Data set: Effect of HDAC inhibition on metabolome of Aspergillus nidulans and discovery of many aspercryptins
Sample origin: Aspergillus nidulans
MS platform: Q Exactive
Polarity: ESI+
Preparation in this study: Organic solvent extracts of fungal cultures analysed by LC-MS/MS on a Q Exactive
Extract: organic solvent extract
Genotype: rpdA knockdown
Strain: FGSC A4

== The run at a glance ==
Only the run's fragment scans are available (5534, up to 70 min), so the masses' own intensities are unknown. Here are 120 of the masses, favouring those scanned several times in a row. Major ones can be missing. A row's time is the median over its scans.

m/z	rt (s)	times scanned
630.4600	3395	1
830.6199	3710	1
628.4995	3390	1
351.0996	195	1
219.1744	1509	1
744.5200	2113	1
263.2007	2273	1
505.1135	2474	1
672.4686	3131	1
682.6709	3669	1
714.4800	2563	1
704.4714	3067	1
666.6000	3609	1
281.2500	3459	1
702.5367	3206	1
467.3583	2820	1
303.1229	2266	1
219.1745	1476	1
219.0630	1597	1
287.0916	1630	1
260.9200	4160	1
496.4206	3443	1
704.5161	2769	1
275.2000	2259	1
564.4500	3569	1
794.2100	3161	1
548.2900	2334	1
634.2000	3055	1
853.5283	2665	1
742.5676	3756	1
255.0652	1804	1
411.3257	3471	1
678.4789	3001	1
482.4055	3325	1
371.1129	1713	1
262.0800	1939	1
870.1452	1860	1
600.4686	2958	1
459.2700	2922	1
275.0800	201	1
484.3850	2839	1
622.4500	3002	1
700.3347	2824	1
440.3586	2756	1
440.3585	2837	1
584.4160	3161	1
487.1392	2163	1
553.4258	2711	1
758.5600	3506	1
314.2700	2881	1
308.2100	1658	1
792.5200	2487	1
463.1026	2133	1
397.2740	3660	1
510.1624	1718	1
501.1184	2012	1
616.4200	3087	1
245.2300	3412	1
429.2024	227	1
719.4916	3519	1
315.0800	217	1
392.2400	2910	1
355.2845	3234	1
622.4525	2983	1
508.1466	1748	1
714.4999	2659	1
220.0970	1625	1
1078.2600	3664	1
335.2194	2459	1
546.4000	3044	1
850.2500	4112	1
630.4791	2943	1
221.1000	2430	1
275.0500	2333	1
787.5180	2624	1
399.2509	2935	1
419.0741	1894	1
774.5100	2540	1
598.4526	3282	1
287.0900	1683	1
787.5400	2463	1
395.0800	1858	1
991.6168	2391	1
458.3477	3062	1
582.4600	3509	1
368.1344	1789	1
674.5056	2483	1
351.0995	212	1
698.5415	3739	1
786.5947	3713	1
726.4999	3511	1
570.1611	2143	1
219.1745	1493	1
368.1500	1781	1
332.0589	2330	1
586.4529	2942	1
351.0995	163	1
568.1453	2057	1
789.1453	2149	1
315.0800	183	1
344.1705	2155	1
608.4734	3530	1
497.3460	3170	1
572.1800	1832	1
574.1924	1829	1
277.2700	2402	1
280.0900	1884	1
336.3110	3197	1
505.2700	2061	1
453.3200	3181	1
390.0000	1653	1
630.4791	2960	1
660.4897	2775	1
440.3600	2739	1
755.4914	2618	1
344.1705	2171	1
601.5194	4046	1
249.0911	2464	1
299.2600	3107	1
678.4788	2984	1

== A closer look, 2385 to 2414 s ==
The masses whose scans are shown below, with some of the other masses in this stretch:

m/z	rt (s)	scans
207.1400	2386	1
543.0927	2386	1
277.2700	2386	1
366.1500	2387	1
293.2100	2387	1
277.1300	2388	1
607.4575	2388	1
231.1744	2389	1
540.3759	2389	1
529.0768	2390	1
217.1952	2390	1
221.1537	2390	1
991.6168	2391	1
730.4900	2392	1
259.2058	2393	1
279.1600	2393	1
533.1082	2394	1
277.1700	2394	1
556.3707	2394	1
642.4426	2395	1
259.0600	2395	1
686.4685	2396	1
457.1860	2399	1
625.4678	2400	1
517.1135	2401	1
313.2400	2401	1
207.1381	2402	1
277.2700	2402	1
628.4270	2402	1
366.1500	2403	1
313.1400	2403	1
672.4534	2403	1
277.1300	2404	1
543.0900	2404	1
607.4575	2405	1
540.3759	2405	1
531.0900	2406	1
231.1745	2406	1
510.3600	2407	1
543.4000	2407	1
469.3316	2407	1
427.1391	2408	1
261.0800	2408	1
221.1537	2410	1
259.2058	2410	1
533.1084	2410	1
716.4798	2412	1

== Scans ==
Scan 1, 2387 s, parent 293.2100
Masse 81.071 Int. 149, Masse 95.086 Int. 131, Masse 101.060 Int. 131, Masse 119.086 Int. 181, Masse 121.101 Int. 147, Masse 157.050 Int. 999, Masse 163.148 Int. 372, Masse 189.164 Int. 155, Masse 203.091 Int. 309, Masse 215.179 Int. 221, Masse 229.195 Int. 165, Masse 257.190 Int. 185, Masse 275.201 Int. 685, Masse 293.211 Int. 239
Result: Tentative composition C18H29O3+.
Fragment ions:
  81.071: C6H9+
  95.086: C7H11+
  101.060: C5H9O2+
  119.086: C9H11+
  121.101: C9H13+
  163.148: C12H19+
  189.164: C14H21+
  215.179: C16H23+ (C2H6O3 lost)
  229.195: C17H25+ (CH2O2 + H2O lost)
  257.190: C18H25O+ (2 H2O lost)
  275.201: C18H27O2+ (H2O lost)
  293.211: precursor

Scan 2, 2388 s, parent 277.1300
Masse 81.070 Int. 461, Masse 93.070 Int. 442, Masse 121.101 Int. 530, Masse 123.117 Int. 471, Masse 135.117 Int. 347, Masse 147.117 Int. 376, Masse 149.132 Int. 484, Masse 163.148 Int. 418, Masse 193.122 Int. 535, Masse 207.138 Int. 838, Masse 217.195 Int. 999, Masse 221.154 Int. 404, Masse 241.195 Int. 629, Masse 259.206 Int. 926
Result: By mass alone: 147.117 C11H15+, 135.117 C10H15+, 123.117 C9H15+, 121.101 C9H13+, 93.070 C7H9+, 81.070 C6H9+. Formula: undetermined. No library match.

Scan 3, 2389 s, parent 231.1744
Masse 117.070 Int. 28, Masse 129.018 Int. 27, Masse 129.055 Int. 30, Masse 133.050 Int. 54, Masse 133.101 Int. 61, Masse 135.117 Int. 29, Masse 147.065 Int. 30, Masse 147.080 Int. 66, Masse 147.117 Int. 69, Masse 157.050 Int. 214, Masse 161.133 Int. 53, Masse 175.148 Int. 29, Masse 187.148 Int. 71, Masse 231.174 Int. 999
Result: Composition C16H23O+; not identified further.
Fragment ions:
  117.070: C9H9+
  133.101: C10H13+ (C6H10O lost)
  135.117: C10H15+ (C6H8O lost)
  147.080: C10H11O+ (C6H12 lost)
  147.117: C11H15+ (C5H8O lost)
  161.133: C12H17+ (C4H6O lost)
  175.148: C13H19+ (C3H4O lost)
  187.148: C14H19+ (C2H4O lost)
  231.174: precursor

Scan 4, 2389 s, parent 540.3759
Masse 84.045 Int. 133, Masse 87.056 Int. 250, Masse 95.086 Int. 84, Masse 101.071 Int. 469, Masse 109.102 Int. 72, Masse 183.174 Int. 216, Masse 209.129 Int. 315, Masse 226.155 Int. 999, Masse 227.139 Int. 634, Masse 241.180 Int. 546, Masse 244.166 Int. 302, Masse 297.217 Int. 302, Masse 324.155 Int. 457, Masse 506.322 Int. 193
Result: Tentatively CCCCCCCCCCCC(=O)NC(CC(N)=O)C(=O)NC(CCC(N)=O)C(=O)NC(C=O)CC(C)C or a related isomer (C27H49N5O6, [M+H]+).
Fragment ions:
  84.045: C4H6NO+
  87.056: C3H7N2O+
  95.086: C7H11+
  101.071: C4H9N2O+
  109.102: C8H13+
  183.174: C12H23O+
  209.129: C11H17N2O2+
  226.155: C11H20N3O2+
  227.139: C11H19N2O3+
  241.180: C14H25O3+
  244.166: C11H22N3O3+
  297.217: C16H29N2O3+
  324.155: C15H22N3O5+

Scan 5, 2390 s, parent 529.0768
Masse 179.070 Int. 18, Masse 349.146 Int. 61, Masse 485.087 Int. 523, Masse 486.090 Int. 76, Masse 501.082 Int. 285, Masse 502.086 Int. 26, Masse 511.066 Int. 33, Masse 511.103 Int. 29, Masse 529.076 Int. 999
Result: Tentative composition C28H17O11+.
Fragment ions:
  485.087: C27H17O9+ (CO2 lost)
  501.082: C27H17O10+ (CO lost)
  511.066: C28H15O10+ (H2O lost)
  529.076: precursor

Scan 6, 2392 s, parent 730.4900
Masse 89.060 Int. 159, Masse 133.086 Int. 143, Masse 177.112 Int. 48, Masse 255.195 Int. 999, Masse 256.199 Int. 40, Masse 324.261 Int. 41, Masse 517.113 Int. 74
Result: By mass alone: 89.060 C4H9O2+. Often a marker: 89.060 (polyethylene glycol unit); isomers are possible. Formula candidates: C42H68NO9+ 0.64. The first would be C42H67NO9 as [M+H]+. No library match.

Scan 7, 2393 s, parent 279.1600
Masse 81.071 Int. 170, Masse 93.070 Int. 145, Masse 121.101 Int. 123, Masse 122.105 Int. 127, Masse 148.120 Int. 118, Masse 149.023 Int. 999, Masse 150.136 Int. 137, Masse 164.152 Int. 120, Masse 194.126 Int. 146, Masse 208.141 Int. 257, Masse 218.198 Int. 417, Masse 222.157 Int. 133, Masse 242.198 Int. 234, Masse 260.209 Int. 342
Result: Likely formula C16H22O4 ([M+H]+, ion C16H23O4+).

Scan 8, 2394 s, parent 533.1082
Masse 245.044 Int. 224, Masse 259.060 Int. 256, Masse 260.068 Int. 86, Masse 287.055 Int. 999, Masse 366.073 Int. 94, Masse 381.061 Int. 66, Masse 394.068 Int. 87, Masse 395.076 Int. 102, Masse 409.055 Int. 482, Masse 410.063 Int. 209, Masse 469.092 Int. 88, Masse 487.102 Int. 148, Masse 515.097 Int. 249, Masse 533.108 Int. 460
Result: Likely formula C28H20O11 ([M+H]+, ion C28H21O11+).
Structure candidates for C28H20O11 [M+H]+, most likely first:
  CC1CC(=O)c2c(cc3c(-c4c(O)cc(O)c5c(O)c6c(=O)cc(CO)oc6cc45)c(O)cc(O)c3c2O)O1 0.17
  not listed 0.83
Fragment ions:
  245.044: C13H9O5+
  259.060: C14H11O5+
  287.055: C15H11O6+
  381.061: C20H13O8+
  395.076: C21H15O8+
  409.055: C21H13O9+
  469.092: C27H17O8+ (CH2O2 + H2O lost)
  515.097: C28H19O10+ (H2O lost)
  533.108: precursor

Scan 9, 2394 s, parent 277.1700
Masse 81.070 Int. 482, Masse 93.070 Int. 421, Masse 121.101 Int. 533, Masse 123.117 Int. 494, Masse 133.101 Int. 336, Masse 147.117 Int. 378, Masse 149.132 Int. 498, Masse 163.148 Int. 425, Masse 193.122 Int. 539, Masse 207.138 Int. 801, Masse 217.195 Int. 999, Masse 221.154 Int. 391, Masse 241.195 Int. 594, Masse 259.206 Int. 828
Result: Precursor loses HCl to 241.195. By mass alone: 163.148 C12H19+, 149.132 C11H17+, 147.117 C11H15+, 133.101 C10H13+, 123.117 C9H15+, 121.101 C9H13+, 93.070 C7H9+, 81.070 C6H9+. Formula: undetermined. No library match.

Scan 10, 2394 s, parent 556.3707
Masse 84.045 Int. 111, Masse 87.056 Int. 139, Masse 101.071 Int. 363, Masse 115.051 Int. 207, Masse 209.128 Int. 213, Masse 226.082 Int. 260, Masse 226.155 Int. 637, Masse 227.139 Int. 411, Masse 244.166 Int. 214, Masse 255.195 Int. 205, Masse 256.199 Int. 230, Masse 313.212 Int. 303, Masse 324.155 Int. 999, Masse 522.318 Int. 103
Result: Likely formula C27H49N5O7 ([M+H]+, ion C27H50N5O7+). Likely class: Carboxylic acids and derivatives.
Structure candidates for C27H49N5O7 [M+H]+, most likely first:
  CCCCCCCCCC(O)CC(=O)NC(CC(N)=O)C(=O)NC(CCC(N)=O)C(=O)NC(C=O)CC(C)C 0.46
  CC(C)CC(C=O)NC(=O)C(CCC(N)=O)NC(=O)C(CC(N)=O)NC(=O)CCCCCCCCCCCO 0.07
  CCCCCCCCCCC(O)C(=O)NC(CC(N)=O)C(=O)NC(CCC(N)=O)C(=O)NC(C=O)CC(C)C 0.05
  not listed 0.42
Fragment ions:
  84.045: C4H6NO+
  87.056: C3H7N2O+
  101.071: C4H9N2O+
  115.051: C4H7N2O2+
  209.128: C11H17N2O2+
  226.082: C9H12N3O4+
  226.155: C11H20N3O2+
  227.139: C11H19N2O3+
  244.166: C11H22N3O3+
  255.195: C15H27O3+
  324.155: C15H22N3O5+

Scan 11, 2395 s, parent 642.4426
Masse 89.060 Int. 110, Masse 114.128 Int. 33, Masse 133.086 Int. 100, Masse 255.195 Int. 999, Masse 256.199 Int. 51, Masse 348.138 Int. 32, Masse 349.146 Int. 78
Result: Likely formula C31H60O12 ([M+NH4]+, ion C31H64NO12+).
Fragment ions:
  89.060: C4H9O2+
  133.086: C6H13O3+
  255.195: C15H27O3+

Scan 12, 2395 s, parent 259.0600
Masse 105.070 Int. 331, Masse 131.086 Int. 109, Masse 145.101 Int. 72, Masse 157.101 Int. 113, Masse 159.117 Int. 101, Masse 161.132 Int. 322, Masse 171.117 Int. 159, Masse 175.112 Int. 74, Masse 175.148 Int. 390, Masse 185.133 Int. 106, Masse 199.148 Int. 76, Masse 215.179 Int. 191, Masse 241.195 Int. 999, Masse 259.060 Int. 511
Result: By mass alone: 105.070 C8H9+. Formula: undetermined. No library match.

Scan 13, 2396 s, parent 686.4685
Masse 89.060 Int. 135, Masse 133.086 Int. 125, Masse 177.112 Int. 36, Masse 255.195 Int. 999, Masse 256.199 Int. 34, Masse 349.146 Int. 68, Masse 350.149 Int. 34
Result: Likely formula C33H64O13 ([M+NH4]+, ion C33H68NO13+).
Structure candidates for C33H64O13 [M+NH4]+, most likely first:
  CC(=O)CCCCCCCCCCC(=O)OCCOCCOCCOCCOCCOCCOCCOCCOCCOCCO (in silico) 0.13
  not listed 0.87
Fragment ions:
  89.060: C4H9O2+
  133.086: C6H13O3+
  255.195: C15H27O3+

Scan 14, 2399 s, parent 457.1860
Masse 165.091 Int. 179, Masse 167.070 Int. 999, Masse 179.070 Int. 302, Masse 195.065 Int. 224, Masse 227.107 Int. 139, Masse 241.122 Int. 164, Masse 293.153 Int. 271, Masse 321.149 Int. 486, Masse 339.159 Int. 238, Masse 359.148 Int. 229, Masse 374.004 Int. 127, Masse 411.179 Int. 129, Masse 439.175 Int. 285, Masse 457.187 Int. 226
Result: Composition C25H29O8+; not identified further.
Fragment ions:
  165.091: C10H13O2+
  167.070: C9H11O3+
  179.070: C10H11O3+
  195.065: C10H11O4+
  227.107: C15H15O2+
  241.122: C16H17O2+
  293.153: C20H21O2+
  321.149: C21H21O3+
  339.159: C21H23O4+
  439.175: C25H27O7+ (H2O lost)
  457.187: precursor

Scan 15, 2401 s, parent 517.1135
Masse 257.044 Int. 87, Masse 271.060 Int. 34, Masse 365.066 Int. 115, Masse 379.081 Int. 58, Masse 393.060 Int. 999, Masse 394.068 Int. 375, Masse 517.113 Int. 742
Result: Composition C28H21O10+; not identified further.
Fragment ions:
  257.044: C14H9O5+
  365.066: C20H13O7+
  379.081: C21H15O7+
  393.060: C21H13O8+
  394.068: C21H14O8+•
  517.113: precursor

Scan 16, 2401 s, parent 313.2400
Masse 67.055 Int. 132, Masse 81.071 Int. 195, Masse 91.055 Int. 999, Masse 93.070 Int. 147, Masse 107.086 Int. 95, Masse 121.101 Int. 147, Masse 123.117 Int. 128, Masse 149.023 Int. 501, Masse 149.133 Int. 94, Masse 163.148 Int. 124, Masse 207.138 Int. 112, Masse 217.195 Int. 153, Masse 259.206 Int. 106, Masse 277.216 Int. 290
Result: By mass alone: 163.148 C12H19+, 149.133 C11H17+, 123.117 C9H15+, 121.101 C9H13+, 107.086 C8H11+, 93.070 C7H9+, 91.055 C7H7+, 81.071 C6H9+, 67.055 C5H7+. Often a marker: 91.055 (benzyl or tropylium); isomers are possible. Formula: undetermined. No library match.

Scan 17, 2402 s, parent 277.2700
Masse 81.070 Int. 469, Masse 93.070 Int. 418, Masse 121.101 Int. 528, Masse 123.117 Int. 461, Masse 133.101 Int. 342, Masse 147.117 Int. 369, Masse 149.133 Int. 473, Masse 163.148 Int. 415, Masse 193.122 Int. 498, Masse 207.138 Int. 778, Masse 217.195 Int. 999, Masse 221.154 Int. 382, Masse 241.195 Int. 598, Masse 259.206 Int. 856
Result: Formula: undetermined. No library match.

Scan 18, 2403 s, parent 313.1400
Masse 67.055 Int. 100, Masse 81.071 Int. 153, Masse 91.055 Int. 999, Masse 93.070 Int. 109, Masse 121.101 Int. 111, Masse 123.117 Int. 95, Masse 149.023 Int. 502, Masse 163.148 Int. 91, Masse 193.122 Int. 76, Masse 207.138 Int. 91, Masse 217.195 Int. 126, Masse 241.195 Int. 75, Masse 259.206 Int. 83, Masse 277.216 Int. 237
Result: Tentative composition C14H21N2O6+. The call may need more than this one scan.
Fragment ions:
  67.055: C5H7+
  81.071: C6H9+
  91.055: C7H7+
  93.070: C7H9+
  121.101: C9H13+
  123.117: C9H15+
  149.023: C8H5O3+
  163.148: C12H19+
  193.122: C12H17O2+
  207.138: C13H19O2+

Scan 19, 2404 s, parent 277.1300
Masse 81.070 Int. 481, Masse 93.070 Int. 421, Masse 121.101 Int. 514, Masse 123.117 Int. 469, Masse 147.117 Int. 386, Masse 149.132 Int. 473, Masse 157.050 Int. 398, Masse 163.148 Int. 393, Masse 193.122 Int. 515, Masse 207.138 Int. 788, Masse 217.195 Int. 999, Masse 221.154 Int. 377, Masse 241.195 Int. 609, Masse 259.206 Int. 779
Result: By mass alone: 147.117 C11H15+, 123.117 C9H15+, 121.101 C9H13+, 93.070 C7H9+, 81.070 C6H9+. Formula: undetermined. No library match.

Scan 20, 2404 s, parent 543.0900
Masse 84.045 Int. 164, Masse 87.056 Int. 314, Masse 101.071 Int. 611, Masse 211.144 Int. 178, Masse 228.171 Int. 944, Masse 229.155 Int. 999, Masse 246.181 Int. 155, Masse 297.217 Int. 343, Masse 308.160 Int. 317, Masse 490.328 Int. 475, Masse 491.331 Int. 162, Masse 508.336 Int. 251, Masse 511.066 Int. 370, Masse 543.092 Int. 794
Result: Precursor loses CH4O to 511.066. By mass alone: 101.071 C4H9N2O+, 87.056 C3H7N2O+, 84.045 C4H6NO+. Often a marker: 84.045 (glutamate or glutamine fragment); isomers are possible. Formula: undetermined. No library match.

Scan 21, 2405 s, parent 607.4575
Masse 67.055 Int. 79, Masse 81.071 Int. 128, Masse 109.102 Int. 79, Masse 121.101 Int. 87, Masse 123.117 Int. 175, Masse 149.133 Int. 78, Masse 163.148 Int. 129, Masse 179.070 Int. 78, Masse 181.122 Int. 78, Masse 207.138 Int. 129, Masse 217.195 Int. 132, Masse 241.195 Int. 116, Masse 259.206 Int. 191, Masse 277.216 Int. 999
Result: Formula candidates: C36H63O7+ 0.85. The first would be C36H62O7 as [M+H]+. If C36H63O7+: fragments: 277.216 C18H29O2+, 259.206 C18H27O+, 241.195 C18H25+, 217.195 C16H25+, 207.138 C13H19O2+, 181.122 C11H17O2+, 179.070 C10H11O3+, 163.148 C12H19+, 149.133 C11H17+, 123.117 C9H15+, 121.101 C9H13+, 109.102 C8H13+, 81.071 C6H9+, 67.055 C5H7+. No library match.

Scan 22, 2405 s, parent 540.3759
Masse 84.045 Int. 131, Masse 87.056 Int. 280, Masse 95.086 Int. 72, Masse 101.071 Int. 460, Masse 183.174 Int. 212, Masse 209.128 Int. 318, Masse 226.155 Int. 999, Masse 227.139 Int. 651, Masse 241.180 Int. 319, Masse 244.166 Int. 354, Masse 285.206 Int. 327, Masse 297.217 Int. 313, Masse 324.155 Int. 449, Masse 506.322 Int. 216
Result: Tentatively CCCCCCCCCCCC(=O)NC(CC(N)=O)C(=O)NC(CCC(N)=O)C(=O)NC(C=O)CC(C)C or a related isomer (C27H49N5O6, [M+H]+). Likely class: Carboxylic acids and derivatives.
Fragment ions:
  84.045: C4H6NO+
  87.056: C3H7N2O+
  95.086: C7H11+
  101.071: C4H9N2O+
  183.174: C12H23O+
  209.128: C11H17N2O2+
  226.155: C11H20N3O2+
  227.139: C11H19N2O3+
  241.180: C14H25O3+
  244.166: C11H22N3O3+
  285.206: C16H29O4+
  297.217: C16H29N2O3+
  324.155: C15H22N3O5+

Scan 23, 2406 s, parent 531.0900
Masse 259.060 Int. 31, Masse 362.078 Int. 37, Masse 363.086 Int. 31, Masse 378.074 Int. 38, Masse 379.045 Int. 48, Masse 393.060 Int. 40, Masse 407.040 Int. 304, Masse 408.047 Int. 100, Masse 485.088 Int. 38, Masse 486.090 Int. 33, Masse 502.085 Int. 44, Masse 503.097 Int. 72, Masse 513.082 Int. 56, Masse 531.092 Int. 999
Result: Precursor loses H2O to 513.082, CO to 503.097. Formula candidates: C20H23N2O13S+ 0.08. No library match.

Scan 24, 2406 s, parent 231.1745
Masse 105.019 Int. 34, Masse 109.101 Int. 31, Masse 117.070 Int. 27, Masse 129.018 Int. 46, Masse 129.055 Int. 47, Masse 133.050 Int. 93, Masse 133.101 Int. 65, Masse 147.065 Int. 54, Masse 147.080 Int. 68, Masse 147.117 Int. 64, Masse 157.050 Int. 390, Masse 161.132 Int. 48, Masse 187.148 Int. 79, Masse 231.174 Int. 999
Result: Composition C16H23O+; not identified further.

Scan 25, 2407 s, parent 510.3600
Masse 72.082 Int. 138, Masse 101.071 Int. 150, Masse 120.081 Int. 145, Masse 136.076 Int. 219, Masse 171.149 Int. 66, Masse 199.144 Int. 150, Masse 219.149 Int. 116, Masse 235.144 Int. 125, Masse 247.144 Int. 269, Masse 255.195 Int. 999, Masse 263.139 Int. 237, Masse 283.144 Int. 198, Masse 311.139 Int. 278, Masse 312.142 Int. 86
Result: Tentative composition C32H48NO4+. This ion alone may not settle the call. Much of the strong signal is not assigned to this ion.

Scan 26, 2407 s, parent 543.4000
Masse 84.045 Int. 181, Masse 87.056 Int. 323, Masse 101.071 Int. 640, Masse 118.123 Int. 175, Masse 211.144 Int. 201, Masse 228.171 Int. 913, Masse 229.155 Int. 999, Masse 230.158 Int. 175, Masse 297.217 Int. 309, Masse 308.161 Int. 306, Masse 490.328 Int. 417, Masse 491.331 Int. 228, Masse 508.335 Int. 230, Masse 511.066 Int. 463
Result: By mass alone: 118.123 C6H16NO+, 101.071 C4H9N2O+, 87.056 C3H7N2O+, 84.045 C4H6NO+. Often a marker: 84.045 (glutamate or glutamine fragment); isomers are possible. Formula: undetermined. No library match.

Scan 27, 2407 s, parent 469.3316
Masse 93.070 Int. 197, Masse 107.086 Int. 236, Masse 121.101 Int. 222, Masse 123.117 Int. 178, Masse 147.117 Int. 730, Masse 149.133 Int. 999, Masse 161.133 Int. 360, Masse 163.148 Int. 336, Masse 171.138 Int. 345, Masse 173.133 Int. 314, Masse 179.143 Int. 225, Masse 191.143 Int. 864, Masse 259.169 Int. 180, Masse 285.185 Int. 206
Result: Composition C30H45O4+; not identified further.
Fragment ions:
  93.070: C7H9+
  107.086: C8H11+
  121.101: C9H13+
  123.117: C9H15+
  147.117: C11H15+
  149.133: C11H17+
  161.133: C12H17+
  163.148: C12H19+
  171.138: C10H19O2+
  173.133: C13H17+
  179.143: C12H19O+
  191.143: C13H19O+
  259.169: C17H23O2+
  285.185: C19H25O2+

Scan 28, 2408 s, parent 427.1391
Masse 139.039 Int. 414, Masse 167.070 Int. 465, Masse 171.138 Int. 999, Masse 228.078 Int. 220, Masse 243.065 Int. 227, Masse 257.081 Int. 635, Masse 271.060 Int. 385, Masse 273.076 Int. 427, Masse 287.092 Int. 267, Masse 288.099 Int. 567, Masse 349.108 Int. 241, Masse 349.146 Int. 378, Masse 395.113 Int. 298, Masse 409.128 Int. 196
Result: Composition C23H23O8+; not identified further.
Fragment ions:
  139.039: C7H7O3+
  167.070: C9H11O3+
  228.078: C14H12O3+•
  243.065: C14H11O4+
  257.081: C15H13O4+
  271.060: C15H11O5+
  273.076: C15H13O5+
  287.092: C16H15O5+
  288.099: C16H16O5+•
  349.108: C21H17O5+ (C2H6O3 lost)
  349.146: C22H21O4+ (CH2O4 lost)
  395.113: C22H19O7+ (CH4O lost)
  409.128: C23H21O7+ (H2O lost)

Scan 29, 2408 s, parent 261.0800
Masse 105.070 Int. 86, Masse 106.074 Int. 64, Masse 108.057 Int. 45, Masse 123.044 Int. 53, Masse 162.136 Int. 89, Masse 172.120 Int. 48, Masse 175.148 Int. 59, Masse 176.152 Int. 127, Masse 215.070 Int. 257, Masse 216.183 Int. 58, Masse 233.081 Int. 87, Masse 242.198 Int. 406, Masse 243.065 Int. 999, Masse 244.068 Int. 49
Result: By mass alone: 123.044 C7H7O2+, 105.070 C8H9+. Formula: undetermined. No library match.

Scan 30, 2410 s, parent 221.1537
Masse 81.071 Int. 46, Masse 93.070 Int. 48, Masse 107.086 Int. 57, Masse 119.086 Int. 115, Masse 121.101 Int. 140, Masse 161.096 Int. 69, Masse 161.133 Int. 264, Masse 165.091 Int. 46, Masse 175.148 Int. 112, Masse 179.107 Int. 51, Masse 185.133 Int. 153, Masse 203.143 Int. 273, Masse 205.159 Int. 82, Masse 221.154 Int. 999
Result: Likely formula C14H20O2 ([M+H]+, ion C14H21O2+).
Fragment ions:
  81.071: C6H9+
  93.070: C7H9+
  107.086: C8H11+
  119.086: C9H11+
  121.101: C9H13+
  161.096: C11H13O+ (C3H8O lost)
  161.133: C12H17+ (C2H4O2 lost)
  165.091: C10H13O2+ (C4H8 lost)
  175.148: C13H19+ (CH2O2 lost)
  179.107: C11H15O2+ (C3H6 lost)
  185.133: C14H17+ (2 H2O lost)
  203.143: C14H19O+ (H2O lost)
  221.154: precursor

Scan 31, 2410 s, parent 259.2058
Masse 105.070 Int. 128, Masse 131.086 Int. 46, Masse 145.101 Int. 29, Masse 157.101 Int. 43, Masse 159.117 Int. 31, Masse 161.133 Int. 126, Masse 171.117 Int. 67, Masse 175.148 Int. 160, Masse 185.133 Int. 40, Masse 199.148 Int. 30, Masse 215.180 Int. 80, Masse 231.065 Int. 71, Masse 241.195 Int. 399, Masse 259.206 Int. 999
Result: Composition C18H27O+; not identified further. Likely class: Fatty Acyls.
Fragment ions:
  105.070: C8H9+
  131.086: C10H11+
  145.101: C11H13+
  157.101: C12H13+
  159.117: C12H15+
  161.133: C12H17+ (C6H10O lost)
  171.117: C13H15+ (C5H12O lost)
  175.148: C13H19+ (C5H8O lost)
  185.133: C14H17+ (C4H10O lost)
  199.148: C15H19+ (C3H8O lost)
  215.180: C16H23+ (C2H4O lost)
  241.195: C18H25+ (H2O lost)
  259.206: precursor

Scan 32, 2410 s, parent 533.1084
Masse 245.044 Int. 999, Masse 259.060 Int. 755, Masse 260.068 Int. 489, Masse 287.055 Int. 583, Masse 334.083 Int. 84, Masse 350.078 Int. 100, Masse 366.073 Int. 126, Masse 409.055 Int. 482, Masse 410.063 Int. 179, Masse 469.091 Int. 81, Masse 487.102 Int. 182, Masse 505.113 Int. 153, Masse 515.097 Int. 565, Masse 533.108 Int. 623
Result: Likely formula C28H20O11 ([M+H]+, ion C28H21O11+).
Structure candidates for C28H20O11 [M+H]+, most likely first:
  CC1CC(=O)c2c(cc3c(-c4c(O)cc(O)c5c(O)c6c(=O)cc(CO)oc6cc45)c(O)cc(O)c3c2O)O1 0.17
  not listed 0.83
Fragment ions:
  245.044: C13H9O5+
  259.060: C14H11O5+
  260.068: C14H12O5+•
  287.055: C15H11O6+
  350.078: C20H14O6+•
  366.073: C20H14O7+•
  409.055: C21H13O9+
  410.063: C21H14O9+•
  469.091: C27H17O8+ (CH2O2 + H2O lost)
  487.102: C27H19O9+ (CH2O2 lost)
  505.113: C27H21O10+ (CO lost)
  515.097: C28H19O10+ (H2O lost)
  533.108: precursor

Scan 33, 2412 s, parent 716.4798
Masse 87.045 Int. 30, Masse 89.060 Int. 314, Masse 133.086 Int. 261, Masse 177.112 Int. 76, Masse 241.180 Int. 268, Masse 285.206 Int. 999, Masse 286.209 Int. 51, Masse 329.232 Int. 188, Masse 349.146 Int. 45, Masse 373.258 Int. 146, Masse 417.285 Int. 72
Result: Tentative composition C34H70NO14+.
Fragment ions:
  89.060: C4H9O2+
  133.086: C6H13O3+
  177.112: C8H17O4+
  241.180: C14H25O3+
  285.206: C16H29O4+
  329.232: C18H33O5+
  349.146: C22H21O4+
  373.258: C20H37O6+

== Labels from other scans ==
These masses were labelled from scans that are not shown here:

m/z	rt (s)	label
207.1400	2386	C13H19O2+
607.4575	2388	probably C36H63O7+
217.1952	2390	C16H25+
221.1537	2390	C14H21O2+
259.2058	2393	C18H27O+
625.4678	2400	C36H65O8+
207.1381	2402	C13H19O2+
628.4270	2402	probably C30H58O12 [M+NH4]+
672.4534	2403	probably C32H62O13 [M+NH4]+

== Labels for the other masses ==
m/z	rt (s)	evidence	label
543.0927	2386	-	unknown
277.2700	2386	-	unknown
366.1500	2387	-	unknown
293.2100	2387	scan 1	tentatively C18H29O3+
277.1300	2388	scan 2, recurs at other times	unknown (perhaps background, or a peak's tail)
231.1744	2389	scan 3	C16H23O+
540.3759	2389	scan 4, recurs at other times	tentatively CCCCCCCCCCCC(=O)NC(CC(N)=O)C(=O)NC(CCC(N)=O)C(=O)NC(C=O)CC(C)C or an isomer, C27H49N5O6 [M+H]+ (perhaps background, or a peak's tail)
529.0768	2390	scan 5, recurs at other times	tentatively C28H17O11+ (perhaps background, or a peak's tail)
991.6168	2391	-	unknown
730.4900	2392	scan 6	unknown
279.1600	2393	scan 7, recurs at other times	probably C16H22O4 [M+H]+ (perhaps background, or a peak's tail)
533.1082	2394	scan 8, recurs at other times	probably C28H20O11 [M+H]+ (perhaps background, or a peak's tail)
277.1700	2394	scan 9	unknown
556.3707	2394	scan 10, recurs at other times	probably C27H49N5O7 [M+H]+ (perhaps background, or a peak's tail)
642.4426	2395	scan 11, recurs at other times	probably C31H60O12 [M+NH4]+ (perhaps background, or a peak's tail)
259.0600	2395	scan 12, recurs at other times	unknown (perhaps background, or a peak's tail)
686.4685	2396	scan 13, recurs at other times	probably C33H64O13 [M+NH4]+ (perhaps background, or a peak's tail)
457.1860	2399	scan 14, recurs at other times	C25H29O8+ (perhaps background, or a peak's tail)
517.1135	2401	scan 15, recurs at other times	C28H21O10+ (perhaps background, or a peak's tail)
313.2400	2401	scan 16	unknown
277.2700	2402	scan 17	unknown
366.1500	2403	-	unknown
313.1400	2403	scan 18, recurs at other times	tentatively C14H21N2O6+ (perhaps background, or a peak's tail)
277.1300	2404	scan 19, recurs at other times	unknown (perhaps background, or a peak's tail)
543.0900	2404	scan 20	unknown
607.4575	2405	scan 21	unknown
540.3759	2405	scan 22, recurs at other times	tentatively CCCCCCCCCCCC(=O)NC(CC(N)=O)C(=O)NC(CCC(N)=O)C(=O)NC(C=O)CC(C)C or an isomer, C27H49N5O6 [M+H]+ (perhaps background, or a peak's tail)
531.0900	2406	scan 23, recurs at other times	unknown (perhaps background, or a peak's tail)
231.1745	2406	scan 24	probably C16H23O+
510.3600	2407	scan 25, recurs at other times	tentatively C32H48NO4+ (the spectrum may be mixed) (perhaps background, or a peak's tail)
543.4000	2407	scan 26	unknown
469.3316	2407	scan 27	C30H45O4+
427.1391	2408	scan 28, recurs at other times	C23H23O8+ (perhaps background, or a peak's tail)
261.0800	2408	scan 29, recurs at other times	unknown (perhaps background, or a peak's tail)
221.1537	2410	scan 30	probably C14H20O2 [M+H]+
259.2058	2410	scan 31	C18H27O+
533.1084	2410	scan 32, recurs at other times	probably C28H20O11 [M+H]+ (perhaps background, or a peak's tail)
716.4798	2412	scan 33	tentatively C34H70NO14+